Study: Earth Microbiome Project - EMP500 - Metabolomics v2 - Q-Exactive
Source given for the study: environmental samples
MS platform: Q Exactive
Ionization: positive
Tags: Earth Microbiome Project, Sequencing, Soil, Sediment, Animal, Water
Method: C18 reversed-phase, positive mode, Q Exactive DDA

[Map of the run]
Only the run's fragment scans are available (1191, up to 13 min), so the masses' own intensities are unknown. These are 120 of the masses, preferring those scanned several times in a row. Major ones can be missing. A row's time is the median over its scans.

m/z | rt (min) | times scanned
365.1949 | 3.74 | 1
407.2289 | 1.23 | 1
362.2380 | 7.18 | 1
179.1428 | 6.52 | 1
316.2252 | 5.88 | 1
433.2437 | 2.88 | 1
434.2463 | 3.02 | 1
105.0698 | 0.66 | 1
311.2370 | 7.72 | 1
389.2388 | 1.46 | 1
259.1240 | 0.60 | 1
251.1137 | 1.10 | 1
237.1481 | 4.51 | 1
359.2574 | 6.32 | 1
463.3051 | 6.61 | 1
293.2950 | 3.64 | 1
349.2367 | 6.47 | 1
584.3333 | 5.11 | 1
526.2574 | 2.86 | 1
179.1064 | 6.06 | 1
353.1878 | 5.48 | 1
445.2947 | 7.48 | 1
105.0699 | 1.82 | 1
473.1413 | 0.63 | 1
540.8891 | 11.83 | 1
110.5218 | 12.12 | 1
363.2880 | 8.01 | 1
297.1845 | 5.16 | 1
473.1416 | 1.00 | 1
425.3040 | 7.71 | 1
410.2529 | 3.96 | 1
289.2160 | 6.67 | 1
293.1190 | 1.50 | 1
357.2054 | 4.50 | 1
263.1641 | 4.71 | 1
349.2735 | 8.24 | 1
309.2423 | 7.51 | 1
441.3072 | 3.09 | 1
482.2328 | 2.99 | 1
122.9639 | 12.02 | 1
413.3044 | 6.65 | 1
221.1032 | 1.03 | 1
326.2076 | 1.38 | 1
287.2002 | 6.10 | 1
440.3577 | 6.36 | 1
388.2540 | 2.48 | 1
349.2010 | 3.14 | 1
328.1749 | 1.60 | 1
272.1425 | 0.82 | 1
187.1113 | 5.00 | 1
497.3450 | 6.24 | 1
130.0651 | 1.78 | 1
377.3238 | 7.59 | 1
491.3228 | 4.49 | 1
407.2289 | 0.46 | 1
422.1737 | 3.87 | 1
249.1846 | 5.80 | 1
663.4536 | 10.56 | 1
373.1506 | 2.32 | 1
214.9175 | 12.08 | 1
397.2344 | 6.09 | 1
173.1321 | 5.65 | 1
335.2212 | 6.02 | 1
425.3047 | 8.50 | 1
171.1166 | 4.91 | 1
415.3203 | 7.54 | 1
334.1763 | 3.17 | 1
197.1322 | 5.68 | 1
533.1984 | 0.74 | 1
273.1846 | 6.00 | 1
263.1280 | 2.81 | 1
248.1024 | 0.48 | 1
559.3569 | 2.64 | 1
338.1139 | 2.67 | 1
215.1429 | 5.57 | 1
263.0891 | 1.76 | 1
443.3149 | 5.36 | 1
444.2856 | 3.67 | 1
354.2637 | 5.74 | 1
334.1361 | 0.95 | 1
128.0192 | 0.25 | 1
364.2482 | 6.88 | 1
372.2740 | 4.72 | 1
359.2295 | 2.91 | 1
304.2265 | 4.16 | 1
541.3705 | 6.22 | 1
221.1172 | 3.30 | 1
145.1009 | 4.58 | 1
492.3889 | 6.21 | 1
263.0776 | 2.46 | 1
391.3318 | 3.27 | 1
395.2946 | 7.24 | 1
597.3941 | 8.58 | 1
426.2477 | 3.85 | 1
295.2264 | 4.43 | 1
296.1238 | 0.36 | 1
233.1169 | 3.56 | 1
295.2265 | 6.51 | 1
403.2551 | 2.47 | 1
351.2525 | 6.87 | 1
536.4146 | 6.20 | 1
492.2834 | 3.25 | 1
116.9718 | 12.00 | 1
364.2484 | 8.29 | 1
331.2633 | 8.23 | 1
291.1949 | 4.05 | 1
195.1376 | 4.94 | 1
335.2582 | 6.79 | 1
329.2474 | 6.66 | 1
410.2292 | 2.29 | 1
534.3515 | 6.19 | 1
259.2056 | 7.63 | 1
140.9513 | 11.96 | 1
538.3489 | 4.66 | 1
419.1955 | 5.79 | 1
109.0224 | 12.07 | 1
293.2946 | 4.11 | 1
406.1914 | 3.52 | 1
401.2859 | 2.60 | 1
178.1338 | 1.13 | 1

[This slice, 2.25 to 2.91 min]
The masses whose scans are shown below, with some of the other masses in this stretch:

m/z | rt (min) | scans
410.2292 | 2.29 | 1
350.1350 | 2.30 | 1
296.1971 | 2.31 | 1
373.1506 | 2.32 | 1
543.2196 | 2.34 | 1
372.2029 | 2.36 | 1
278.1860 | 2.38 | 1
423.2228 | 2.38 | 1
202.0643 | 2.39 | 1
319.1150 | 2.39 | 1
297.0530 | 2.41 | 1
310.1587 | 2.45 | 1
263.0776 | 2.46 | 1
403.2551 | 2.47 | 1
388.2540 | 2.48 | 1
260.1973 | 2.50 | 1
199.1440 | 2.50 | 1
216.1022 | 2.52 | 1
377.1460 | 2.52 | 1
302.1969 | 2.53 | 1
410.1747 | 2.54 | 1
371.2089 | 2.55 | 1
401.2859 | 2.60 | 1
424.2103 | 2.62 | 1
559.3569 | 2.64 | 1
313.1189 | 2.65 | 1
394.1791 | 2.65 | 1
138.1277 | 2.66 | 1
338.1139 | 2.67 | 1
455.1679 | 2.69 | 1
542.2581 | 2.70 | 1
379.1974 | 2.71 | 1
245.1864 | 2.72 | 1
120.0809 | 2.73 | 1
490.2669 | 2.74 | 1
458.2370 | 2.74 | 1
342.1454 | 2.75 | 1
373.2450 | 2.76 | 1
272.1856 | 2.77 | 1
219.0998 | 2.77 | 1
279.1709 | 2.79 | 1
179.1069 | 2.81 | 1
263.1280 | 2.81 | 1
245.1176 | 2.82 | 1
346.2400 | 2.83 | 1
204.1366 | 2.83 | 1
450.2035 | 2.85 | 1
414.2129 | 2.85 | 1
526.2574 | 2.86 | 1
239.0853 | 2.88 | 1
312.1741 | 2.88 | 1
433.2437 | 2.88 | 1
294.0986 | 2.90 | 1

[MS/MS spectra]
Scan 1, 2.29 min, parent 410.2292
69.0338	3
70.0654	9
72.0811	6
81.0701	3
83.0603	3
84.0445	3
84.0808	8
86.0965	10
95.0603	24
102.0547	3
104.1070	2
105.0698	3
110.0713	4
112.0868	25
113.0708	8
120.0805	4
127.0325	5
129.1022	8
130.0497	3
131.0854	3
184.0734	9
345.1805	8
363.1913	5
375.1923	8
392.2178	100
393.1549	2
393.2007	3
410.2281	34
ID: Precursor loses H2O to 392.2178. Ranked ion formulas (unconfirmed): C20H32N3O6+, score 0.63; C21H28N7O2+, score 0.12. The first would be C20H31N3O6 as [M+H]+. Under C20H32N3O6+: fragments: 392.2178 C20H30N3O5+, 375.1923 C20H27N2O5+, 363.1913 C19H27N2O5+, 345.1805 C19H25N2O4+, 129.1022 C6H13N2O+, 120.0805 C8H10N+, 113.0708 C5H9N2O+, 112.0868 C5H10N3+, 110.0713 C5H8N3+, 95.0603 C5H7N2+, 86.0965 C5H12N+, 84.0808 C5H10N+, 72.0811 C4H10N+, 70.0654 C4H8N+. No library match.

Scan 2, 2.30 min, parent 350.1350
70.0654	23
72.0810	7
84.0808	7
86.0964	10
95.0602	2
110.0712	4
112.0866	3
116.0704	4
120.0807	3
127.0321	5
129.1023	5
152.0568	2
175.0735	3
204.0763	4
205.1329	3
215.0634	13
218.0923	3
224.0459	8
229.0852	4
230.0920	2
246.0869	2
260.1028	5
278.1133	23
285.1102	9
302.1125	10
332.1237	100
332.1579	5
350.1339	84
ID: Ion formula probably C16H20N3O6+.
Peaks: 350.1339: C16H20N3O6+ (precursor); 332.1237: C16H18N3O5+ loss of H2O; 302.1125: C15H16N3O4+ loss of CH4O2; 278.1133: C13H16N3O4+ loss of C3H4O2; 260.1028: C13H14N3O3+ loss of C3H6O3; 204.0763: C10H10N3O2+; 129.1023: C6H13N2O+; 116.0704: C5H10NO2+; 86.0964: C5H12N+; 84.0808: C5H10N+; 72.0810: C4H10N+; 70.0654: C4H8N+

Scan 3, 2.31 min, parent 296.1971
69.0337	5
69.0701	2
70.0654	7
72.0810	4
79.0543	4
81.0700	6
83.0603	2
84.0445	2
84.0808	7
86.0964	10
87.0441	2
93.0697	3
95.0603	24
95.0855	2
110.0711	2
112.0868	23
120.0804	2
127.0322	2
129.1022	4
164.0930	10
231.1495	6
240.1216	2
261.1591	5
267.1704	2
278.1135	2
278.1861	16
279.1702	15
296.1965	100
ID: Likely formula C15H25N3O3 ([M+H]+, ion C15H26N3O3+).
Peaks: 296.1965: C15H26N3O3+ (precursor); 279.1702: C15H23N2O3+ loss of NH3; 278.1861: C15H24N3O2+ loss of H2O; 267.1704: C14H23N2O3+ loss of CH3N; 261.1591: C15H21N2O2+ loss of H2O + NH3; 231.1495: C14H19N2O+; 129.1022: C6H13N2O+; 120.0804: C8H10N+; 112.0868: C5H10N3+; 110.0711: C5H8N3+; 95.0855: C7H11+; 95.0603: C5H7N2+; 93.0697: C7H9+; 87.0441: C4H7O2+; 86.0964: C5H12N+; 84.0808: C5H10N+; 84.0445: C4H6NO+; 83.0603: C4H7N2+; 81.0700: C6H9+; 79.0543: C6H7+; 72.0810: C4H10N+; 70.0654: C4H8N+; 69.0701: C5H9+; 69.0337: C4H5O+

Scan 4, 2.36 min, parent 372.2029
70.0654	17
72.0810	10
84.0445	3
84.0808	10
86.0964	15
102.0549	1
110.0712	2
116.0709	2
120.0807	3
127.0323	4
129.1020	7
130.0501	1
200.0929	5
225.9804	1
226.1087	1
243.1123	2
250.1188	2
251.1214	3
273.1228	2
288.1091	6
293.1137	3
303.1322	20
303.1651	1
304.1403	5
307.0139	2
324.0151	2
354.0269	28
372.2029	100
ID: Precursor loses C5H8 to 304.1403. Low-mass fragments fit 130.0501 C5H8NO3+, 129.1020 C6H13N2O+, 120.0807 C8H10N+, 116.0709 C5H10NO2+, 110.0712 C5H8N3+, 86.0964 C5H12N+, 84.0808 C5H10N+, 84.0445 C4H6NO+, 72.0810 C4H10N+, 70.0654 C4H8N+. Formula: undetermined. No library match.

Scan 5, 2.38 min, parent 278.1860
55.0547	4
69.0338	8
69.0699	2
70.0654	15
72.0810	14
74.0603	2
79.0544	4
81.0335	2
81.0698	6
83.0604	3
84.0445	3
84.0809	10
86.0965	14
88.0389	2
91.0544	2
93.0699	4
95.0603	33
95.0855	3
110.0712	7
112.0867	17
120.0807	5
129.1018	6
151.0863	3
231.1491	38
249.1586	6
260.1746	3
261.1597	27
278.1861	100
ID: Appears at about the same time as scan 3, and together they fit one molecule, C15H25N3O3, as [M+H]+ there and [M+H-H2O]+ here. The ion is then C15H24N3O2+.
Peaks: 278.1861: C15H24N3O2+ (precursor); 261.1597: C15H21N2O2+ loss of NH3; 260.1746: C15H22N3O+ loss of H2O; 249.1586: C14H21N2O2+ loss of CH3N; 231.1491: C14H19N2O+ loss of CH5NO; 151.0863: C8H11N2O+; 129.1018: C6H13N2O+; 120.0807: C8H10N+; 112.0867: C5H10N3+; 110.0712: C5H8N3+; 95.0855: C7H11+; 95.0603: C5H7N2+; 93.0699: C7H9+; 91.0544: C7H7+; 88.0389: C3H6NO2+; 86.0965: C5H12N+; 84.0809: C5H10N+; 84.0445: C4H6NO+; 83.0604: C4H7N2+; 81.0698: C6H9+; 81.0335: C5H5O+; 79.0544: C6H7+; 74.0603: C3H8NO+; 72.0810: C4H10N+; 70.0654: C4H8N+; 69.0699: C5H9+; 69.0338: C4H5O+; 55.0547: C4H7+

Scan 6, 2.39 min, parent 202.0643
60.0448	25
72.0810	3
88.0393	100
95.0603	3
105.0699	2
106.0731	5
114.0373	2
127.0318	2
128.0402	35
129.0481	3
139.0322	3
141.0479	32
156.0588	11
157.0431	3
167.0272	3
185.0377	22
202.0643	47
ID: The ion is C7H12N3O2S+. Likely class: Carboxylic acids and derivatives.
Peaks: 202.0643: C7H12N3O2S+ (precursor); 185.0377: C7H9N2O2S+ loss of NH3; 156.0588: C6H10N3S+ loss of CH2O2; 141.0479: C6H9N2S+ loss of CH3NO2; 88.0393: C3H6NO2+; 60.0448: C2H6NO+

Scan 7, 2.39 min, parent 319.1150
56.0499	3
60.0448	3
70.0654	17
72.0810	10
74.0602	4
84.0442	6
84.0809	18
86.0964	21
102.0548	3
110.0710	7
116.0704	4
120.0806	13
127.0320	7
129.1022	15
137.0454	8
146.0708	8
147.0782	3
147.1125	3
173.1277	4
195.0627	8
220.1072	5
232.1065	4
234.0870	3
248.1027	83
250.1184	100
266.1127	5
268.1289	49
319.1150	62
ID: Low-mass fragments fit 146.0708 C8H8N3+, 129.1022 C6H13N2O+, 120.0806 C8H10N+, 110.0710 C5H8N3+, 86.0964 C5H12N+, 84.0809 C5H10N+, 84.0442 C4H6NO+, 72.0810 C4H10N+, 70.0654 C4H8N+. Formula: undetermined. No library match.

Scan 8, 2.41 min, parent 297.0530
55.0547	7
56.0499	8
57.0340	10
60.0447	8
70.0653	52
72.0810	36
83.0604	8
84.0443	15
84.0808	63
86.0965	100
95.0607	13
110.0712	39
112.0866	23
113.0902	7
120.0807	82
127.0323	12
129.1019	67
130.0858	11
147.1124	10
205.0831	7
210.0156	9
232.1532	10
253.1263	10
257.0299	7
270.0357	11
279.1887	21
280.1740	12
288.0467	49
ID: Low-mass fragments fit 120.0807 C8H10N+, 95.0607 C5H7N2+, 86.0965 C5H12N+, 84.0808 C5H10N+, 84.0443 C4H6NO+, 83.0604 C4H7N2+, 72.0810 C4H10N+, 70.0653 C4H8N+, 60.0447 C2H6NO+, 57.0340 C3H5O+, 56.0499 C3H6N+, 55.0547 C4H7+. Formula: undetermined. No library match.

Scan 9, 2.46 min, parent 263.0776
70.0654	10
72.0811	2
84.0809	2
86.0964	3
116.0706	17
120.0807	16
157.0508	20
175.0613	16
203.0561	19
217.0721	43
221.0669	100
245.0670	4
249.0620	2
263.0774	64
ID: Likely formula C11H10N4O4 ([M+H]+, ion C11H11N4O4+).
Peaks: 263.0774: C11H11N4O4+ (precursor); 221.0669: C9H9N4O3+ loss of C2H2O; 217.0721: C10H9N4O2+ loss of CH2O2; 203.0561: C9H7N4O2+ loss of C2H4O2; 175.0613: C8H7N4O+ loss of C3H4O3; 157.0508: C8H5N4+; 120.0807: C8H10N+

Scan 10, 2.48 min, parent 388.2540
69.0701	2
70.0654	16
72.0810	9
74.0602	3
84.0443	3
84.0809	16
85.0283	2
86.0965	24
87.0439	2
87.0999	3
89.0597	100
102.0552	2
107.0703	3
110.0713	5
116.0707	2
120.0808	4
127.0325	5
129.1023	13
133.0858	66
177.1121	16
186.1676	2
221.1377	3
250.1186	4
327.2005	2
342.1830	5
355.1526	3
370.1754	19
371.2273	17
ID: The ion is C16H38NO9+. Likely class: Organooxygen compounds.
Peaks: 371.2273: C16H35O9+ loss of NH3; 177.1121: C8H17O4+; 133.0858: C6H13O3+; 89.0597: C4H9O2+

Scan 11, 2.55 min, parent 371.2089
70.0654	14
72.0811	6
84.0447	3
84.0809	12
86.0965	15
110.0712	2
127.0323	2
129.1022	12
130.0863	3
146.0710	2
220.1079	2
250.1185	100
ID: Low-mass fragments fit 129.1022 C6H13N2O+, 86.0965 C5H12N+, 84.0809 C5H10N+, 72.0811 C4H10N+, 70.0654 C4H8N+. Formula: undetermined. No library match. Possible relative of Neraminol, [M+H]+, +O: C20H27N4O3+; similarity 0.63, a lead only.

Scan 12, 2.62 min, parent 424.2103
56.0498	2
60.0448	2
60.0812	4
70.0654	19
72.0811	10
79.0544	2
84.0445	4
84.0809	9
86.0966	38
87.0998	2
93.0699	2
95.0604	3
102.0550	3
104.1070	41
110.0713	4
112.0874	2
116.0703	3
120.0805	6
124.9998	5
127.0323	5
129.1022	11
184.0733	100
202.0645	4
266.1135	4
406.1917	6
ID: Likely formula C18H34NO8P ([M+H]+, ion C18H35NO8P+). Likely class: Glycerophospholipids.
Peaks: 184.0733: C5H15NO4P+; 124.9998: C2H6O4P+; 120.0805: C8H10N+; 104.1070: C5H14NO+; 86.0966: C5H12N+; 84.0809: C5H10N+; 84.0445: C4H6NO+; 72.0811: C4H10N+; 70.0654: C4H8N+

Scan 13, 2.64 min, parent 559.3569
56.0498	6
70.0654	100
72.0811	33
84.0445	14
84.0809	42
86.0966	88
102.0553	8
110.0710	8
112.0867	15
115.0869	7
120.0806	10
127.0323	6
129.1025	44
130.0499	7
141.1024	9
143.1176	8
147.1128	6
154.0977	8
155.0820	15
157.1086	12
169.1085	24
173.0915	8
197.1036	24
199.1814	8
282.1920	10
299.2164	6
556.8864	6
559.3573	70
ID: Likely formula C24H46N8O7 ([M+H]+, ion C24H47N8O7+).
Peaks: 559.3573: C24H47N8O7+ (precursor); 197.1036: C8H13N4O2+; 173.0915: C7H13N2O3+; 169.1085: C7H13N4O+; 157.1086: C6H13N4O+; 155.0820: C7H11N2O2+; 154.0977: C7H12N3O+; 147.1128: C6H15N2O2+; 143.1176: C7H15N2O+; 141.1024: C7H13N2O+; 130.0499: C5H8NO3+; 129.1025: C6H13N2O+; 120.0806: C8H10N+; 115.0869: C5H11N2O+; 112.0867: C5H10N3+; 110.0710: C5H8N3+; 102.0553: C4H8NO2+; 86.0966: C5H12N+; 84.0809: C5H10N+; 84.0445: C4H6NO+; 72.0811: C4H10N+; 70.0654: C4H8N+; 56.0498: C3H6N+
Ranked candidates for C24H46N8O7 [M+H]+: CC(C)CC(NC(=O)CNC(=O)C(N)CCCNC(=N)N)C(=O)NC(CC(C)C)C(=O)NC(C(=O)O)C(C)O (in silico) 0.06; CCC(C)C(NC(=O)CNC(=O)C(N)CCCNC(=N)N)C(=O)NC(C(=O)NC(C(=O)O)C(C)O)C(C)CC (in silico) 0.04; something else 0.90

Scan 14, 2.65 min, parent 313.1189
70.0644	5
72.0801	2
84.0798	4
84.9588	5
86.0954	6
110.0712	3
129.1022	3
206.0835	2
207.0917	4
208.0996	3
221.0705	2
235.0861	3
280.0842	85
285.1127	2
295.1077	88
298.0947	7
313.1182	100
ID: Precursor loses H2O to 295.1077. Ranked ion formulas (unconfirmed): C17H17N2O4+, score 0.63. The first would be C17H16N2O4 as [M+H]+. Under C17H17N2O4+: fragment formulas: 295.1077 C17H15N2O3+, 207.0917 C14H11N2+, 84.0798 C5H10N+, 70.0644 C4H8N+. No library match.

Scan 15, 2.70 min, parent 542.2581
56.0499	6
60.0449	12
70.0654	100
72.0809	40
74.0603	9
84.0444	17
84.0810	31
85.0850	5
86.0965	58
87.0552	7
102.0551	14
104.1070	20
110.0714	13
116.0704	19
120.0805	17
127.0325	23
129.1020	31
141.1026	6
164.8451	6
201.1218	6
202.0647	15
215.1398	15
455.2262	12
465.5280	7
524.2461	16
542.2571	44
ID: Likely formula C25H37N5O7 ([M+Na]+, ion C25H37N5NaO7+). Likely class: Polypeptides. Another ion of the same compound would help confirm this.
Peaks: 542.2571: C25H37N5NaO7+ (precursor); 524.2461: C25H35N5NaO6+ loss of H2O; 455.2262: C22H32N4NaO5+ loss of C3H5NO2; 215.1398: C13H20NaO+; 202.0647: C15H8N+; 141.1026: C7H13N2O+; 129.1020: C6H13N2O+; 120.0805: C8H10N+; 116.0704: C5H10NO2+; 110.0714: C5H8N3+; 104.1070: C5H14NO+; 102.0551: C4H8NO2+; 87.0552: C3H7N2O+; 86.0965: C5H12N+; 84.0810: C5H10N+; 84.0444: C4H6NO+; 74.0603: C3H8NO+; 72.0809: C4H10N+; 70.0654: C4H8N+; 60.0449: C2H6NO+; 56.0499: C3H6N+

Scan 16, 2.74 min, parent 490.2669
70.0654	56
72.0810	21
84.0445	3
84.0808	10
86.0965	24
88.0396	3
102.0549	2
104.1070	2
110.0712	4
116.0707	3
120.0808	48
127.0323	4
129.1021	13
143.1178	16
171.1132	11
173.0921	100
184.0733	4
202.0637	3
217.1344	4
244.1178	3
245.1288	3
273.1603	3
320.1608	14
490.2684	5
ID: Low-mass fragments fit 173.0921 C7H13N2O3+, 143.1178 C7H15N2O+, 129.1021 C6H13N2O+, 120.0808 C8H10N+, 86.0965 C5H12N+, 84.0808 C5H10N+, 72.0810 C4H10N+, 70.0654 C4H8N+. Formula: undetermined. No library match.

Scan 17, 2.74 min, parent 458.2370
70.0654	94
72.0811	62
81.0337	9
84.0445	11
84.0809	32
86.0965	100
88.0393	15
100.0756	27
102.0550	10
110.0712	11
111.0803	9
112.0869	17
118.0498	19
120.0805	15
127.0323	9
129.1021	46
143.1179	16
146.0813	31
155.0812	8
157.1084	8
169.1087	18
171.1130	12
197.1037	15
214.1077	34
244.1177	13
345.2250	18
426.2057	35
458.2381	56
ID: Low-mass fragments fit 171.1130 C8H15N2O2+, 157.1084 C6H13N4O+, 155.0812 C7H11N2O2+, 146.0813 C6H12NO3+, 143.1179 C7H15N2O+, 129.1021 C6H13N2O+, 120.0805 C8H10N+, 118.0498 C4H8NO3+, 112.0869 C5H10N3+, 111.0803 C7H11O+, 110.0712 C5H8N3+, 102.0550 C4H8NO2+, 100.0756 C5H10NO+, 88.0393 C3H6NO2+, 86.0965 C5H12N+, 84.0809 C5H10N+, 84.0445 C4H6NO+, 81.0337 C5H5O+, 72.0811 C4H10N+, 70.0654 C4H8N+. Formula: undetermined. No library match.

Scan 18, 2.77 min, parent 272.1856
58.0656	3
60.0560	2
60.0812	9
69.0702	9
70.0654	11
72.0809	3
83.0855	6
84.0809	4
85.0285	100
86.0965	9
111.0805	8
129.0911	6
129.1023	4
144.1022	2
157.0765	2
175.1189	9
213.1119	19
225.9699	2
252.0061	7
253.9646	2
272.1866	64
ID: CAR 7:1, C14H25NO4, [M+H]+; acylcarnitine by its class-specific fragments.
Peaks: 272.1866: C14H26NO4+ (precursor); 213.1119: C11H17O4+ loss of C3H9N; 129.0911: C7H13O2+; 111.0805: C7H11O+; 86.0965: C5H12N+; 85.0285: C4H5O2+; 83.0855: C6H11+; 70.0654: C4H8N+; 69.0702: C5H9+; 60.0812: C3H10N+

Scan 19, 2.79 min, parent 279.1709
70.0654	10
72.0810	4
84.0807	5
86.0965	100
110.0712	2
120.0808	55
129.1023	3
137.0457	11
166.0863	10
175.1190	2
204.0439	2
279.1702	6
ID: Putatively H-Leu-Phe-OH (C15H22N2O3, [M+H]+): CC(C)CC(N)C(=O)NC(Cc1ccccc1)C(=O)O Regioisomers cannot be ruled out by MS2. Compound class: Carboxylic acids and derivatives.
Peaks: 279.1702: C15H23N2O3+ (precursor); 166.0863: C9H12NO2+; 129.1023: C6H13N2O+; 120.0808: C8H10N+; 86.0965: C5H12N+; 84.0807: C5H10N+; 72.0810: C4H10N+; 70.0654: C4H8N+

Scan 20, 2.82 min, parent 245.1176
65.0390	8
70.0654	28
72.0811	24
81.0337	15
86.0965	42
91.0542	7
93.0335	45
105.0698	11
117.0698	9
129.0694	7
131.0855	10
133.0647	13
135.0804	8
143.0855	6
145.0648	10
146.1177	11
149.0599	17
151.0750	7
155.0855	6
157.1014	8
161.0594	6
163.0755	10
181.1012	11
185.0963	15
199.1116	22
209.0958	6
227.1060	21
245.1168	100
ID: Precursor loses H2O to 227.1060, CH2O2 to 199.1116, C2H4O2 to 185.0963, CH2O2 + H2O to 181.1012. Low-mass fragments fit 157.1014 C12H13+, 155.0855 C12H11+, 143.0855 C11H11+, 135.0804 C9H11O+, 129.0694 C10H9+, 117.0698 C9H9+, 105.0698 C8H9+, 93.0335 C6H5O+, 91.0542 C7H7+, 86.0965 C5H12N+, 81.0337 C5H5O+, 72.0811 C4H10N+, 70.0654 C4H8N+, 65.0390 C5H5+. Formula: undetermined. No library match.

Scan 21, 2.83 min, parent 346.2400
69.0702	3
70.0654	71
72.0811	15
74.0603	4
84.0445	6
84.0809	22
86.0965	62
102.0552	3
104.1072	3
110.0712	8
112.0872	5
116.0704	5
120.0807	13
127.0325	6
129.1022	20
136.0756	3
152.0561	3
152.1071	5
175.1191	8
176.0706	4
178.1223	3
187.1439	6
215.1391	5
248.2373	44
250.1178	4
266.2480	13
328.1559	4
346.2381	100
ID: Low-mass fragments fit 129.1022 C6H13N2O+, 120.0807 C8H10N+, 116.0704 C5H10NO2+, 110.0712 C5H8N3+, 86.0965 C5H12N+, 84.0809 C5H10N+, 84.0445 C4H6NO+, 74.0603 C3H8NO+, 72.0811 C4H10N+, 70.0654 C4H8N+. Ranked ion formulas (unconfirmed): C18H36NO3S+, score 0.26. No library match.

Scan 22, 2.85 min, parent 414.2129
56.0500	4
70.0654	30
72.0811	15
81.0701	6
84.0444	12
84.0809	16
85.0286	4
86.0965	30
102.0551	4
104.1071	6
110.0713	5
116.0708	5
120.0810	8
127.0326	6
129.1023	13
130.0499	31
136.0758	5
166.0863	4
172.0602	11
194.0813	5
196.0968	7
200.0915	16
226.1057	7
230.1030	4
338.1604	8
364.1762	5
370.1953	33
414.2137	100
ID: Low-mass fragments fit 136.0758 C8H10NO+, 130.0499 C5H8NO3+, 129.1023 C6H13N2O+, 120.0810 C8H10N+, 116.0708 C5H10NO2+, 110.0713 C5H8N3+, 104.1071 C5H14NO+, 102.0551 C4H8NO2+, 86.0965 C5H12N+, 85.0286 C4H5O2+, 84.0809 C5H10N+, 84.0444 C4H6NO+, 81.0701 C6H9+, 72.0811 C4H10N+, 70.0654 C4H8N+, 56.0500 C3H6N+. Formula: undetermined. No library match.

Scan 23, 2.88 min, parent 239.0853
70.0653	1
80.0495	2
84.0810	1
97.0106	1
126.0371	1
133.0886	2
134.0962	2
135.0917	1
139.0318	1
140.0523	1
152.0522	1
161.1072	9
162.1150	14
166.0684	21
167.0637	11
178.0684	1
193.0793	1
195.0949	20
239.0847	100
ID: The ion is C11H15N2O2S+.
Peaks: 239.0847: C11H15N2O2S+ (precursor); 195.0949: C10H15N2S+ loss of CO2; 193.0793: C10H13N2S+ loss of CH2O2; 178.0684: C10H12NS+ loss of CH3NO2; 167.0637: C8H11N2S+ loss of C3H4O2; 166.0684: C9H12NS+ loss of C2H3NO2; 162.1150: C10H14N2+•; 161.1072: C10H13N2+ loss of CH2O2S; 152.0522: C8H10NS+ loss of C3H5NO2; 135.0917: C8H11N2+; 134.0962: C9H12N+; 80.0495: C5H6N+

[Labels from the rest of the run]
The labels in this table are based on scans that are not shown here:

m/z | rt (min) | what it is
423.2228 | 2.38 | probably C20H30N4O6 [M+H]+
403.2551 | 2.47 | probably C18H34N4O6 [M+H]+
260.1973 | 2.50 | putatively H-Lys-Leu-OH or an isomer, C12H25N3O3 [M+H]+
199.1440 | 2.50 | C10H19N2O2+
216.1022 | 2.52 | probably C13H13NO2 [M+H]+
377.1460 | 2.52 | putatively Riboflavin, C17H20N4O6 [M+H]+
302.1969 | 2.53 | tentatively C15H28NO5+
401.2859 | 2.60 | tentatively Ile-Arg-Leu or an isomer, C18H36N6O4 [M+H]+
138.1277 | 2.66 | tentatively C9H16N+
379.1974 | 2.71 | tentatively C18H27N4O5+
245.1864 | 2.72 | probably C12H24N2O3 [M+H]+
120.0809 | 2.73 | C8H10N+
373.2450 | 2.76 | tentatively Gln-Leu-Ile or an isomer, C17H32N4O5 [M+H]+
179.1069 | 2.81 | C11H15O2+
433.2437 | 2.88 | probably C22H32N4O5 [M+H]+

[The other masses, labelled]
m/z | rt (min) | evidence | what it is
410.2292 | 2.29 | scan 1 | unassigned
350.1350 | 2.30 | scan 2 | tentatively C16H20N3O6+
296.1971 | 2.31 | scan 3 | probably C15H25N3O3 [M+H]+
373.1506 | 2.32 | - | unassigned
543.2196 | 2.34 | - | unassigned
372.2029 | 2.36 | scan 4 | unassigned
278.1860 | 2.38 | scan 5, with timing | probably [M+H-H2O]+ of the molecule that gives 296.1971 (C15H25N3O3)
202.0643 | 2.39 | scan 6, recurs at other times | C7H12N3O2S+ (perhaps background, or a peak's tail)
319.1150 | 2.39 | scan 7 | unassigned
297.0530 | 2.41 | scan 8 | unassigned
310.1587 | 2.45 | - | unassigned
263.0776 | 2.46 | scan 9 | probably C11H10N4O4 [M+H]+
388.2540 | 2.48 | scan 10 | C16H38NO9+
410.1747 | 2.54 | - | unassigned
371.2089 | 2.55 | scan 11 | unassigned
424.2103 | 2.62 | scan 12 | probably C18H34NO8P [M+H]+
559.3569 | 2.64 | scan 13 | probably C24H46N8O7 [M+H]+
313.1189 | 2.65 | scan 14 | unassigned
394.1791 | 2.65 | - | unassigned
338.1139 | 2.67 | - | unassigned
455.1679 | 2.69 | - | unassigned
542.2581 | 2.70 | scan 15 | probably C25H37N5O7 [M+Na]+
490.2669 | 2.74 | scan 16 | unassigned
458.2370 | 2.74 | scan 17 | unassigned
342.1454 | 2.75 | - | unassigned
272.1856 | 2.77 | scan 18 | CAR 7:1, C14H25NO4 [M+H]+
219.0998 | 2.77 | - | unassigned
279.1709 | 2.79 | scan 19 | putatively H-Leu-Phe-OH or an isomer, C15H22N2O3 [M+H]+
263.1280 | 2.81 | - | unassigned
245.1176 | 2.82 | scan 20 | unassigned
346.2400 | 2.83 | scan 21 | unassigned
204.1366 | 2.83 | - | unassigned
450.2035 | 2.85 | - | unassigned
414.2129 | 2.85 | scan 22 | unassigned
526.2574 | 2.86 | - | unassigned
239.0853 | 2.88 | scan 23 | C11H15N2O2S+
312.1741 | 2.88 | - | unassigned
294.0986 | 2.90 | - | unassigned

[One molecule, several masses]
- At 2.31 min, 2 masses probably come from one molecule, C15H25N3O3: 296.1971 [M+H]+ and 278.1860 [M+H-H2O]+.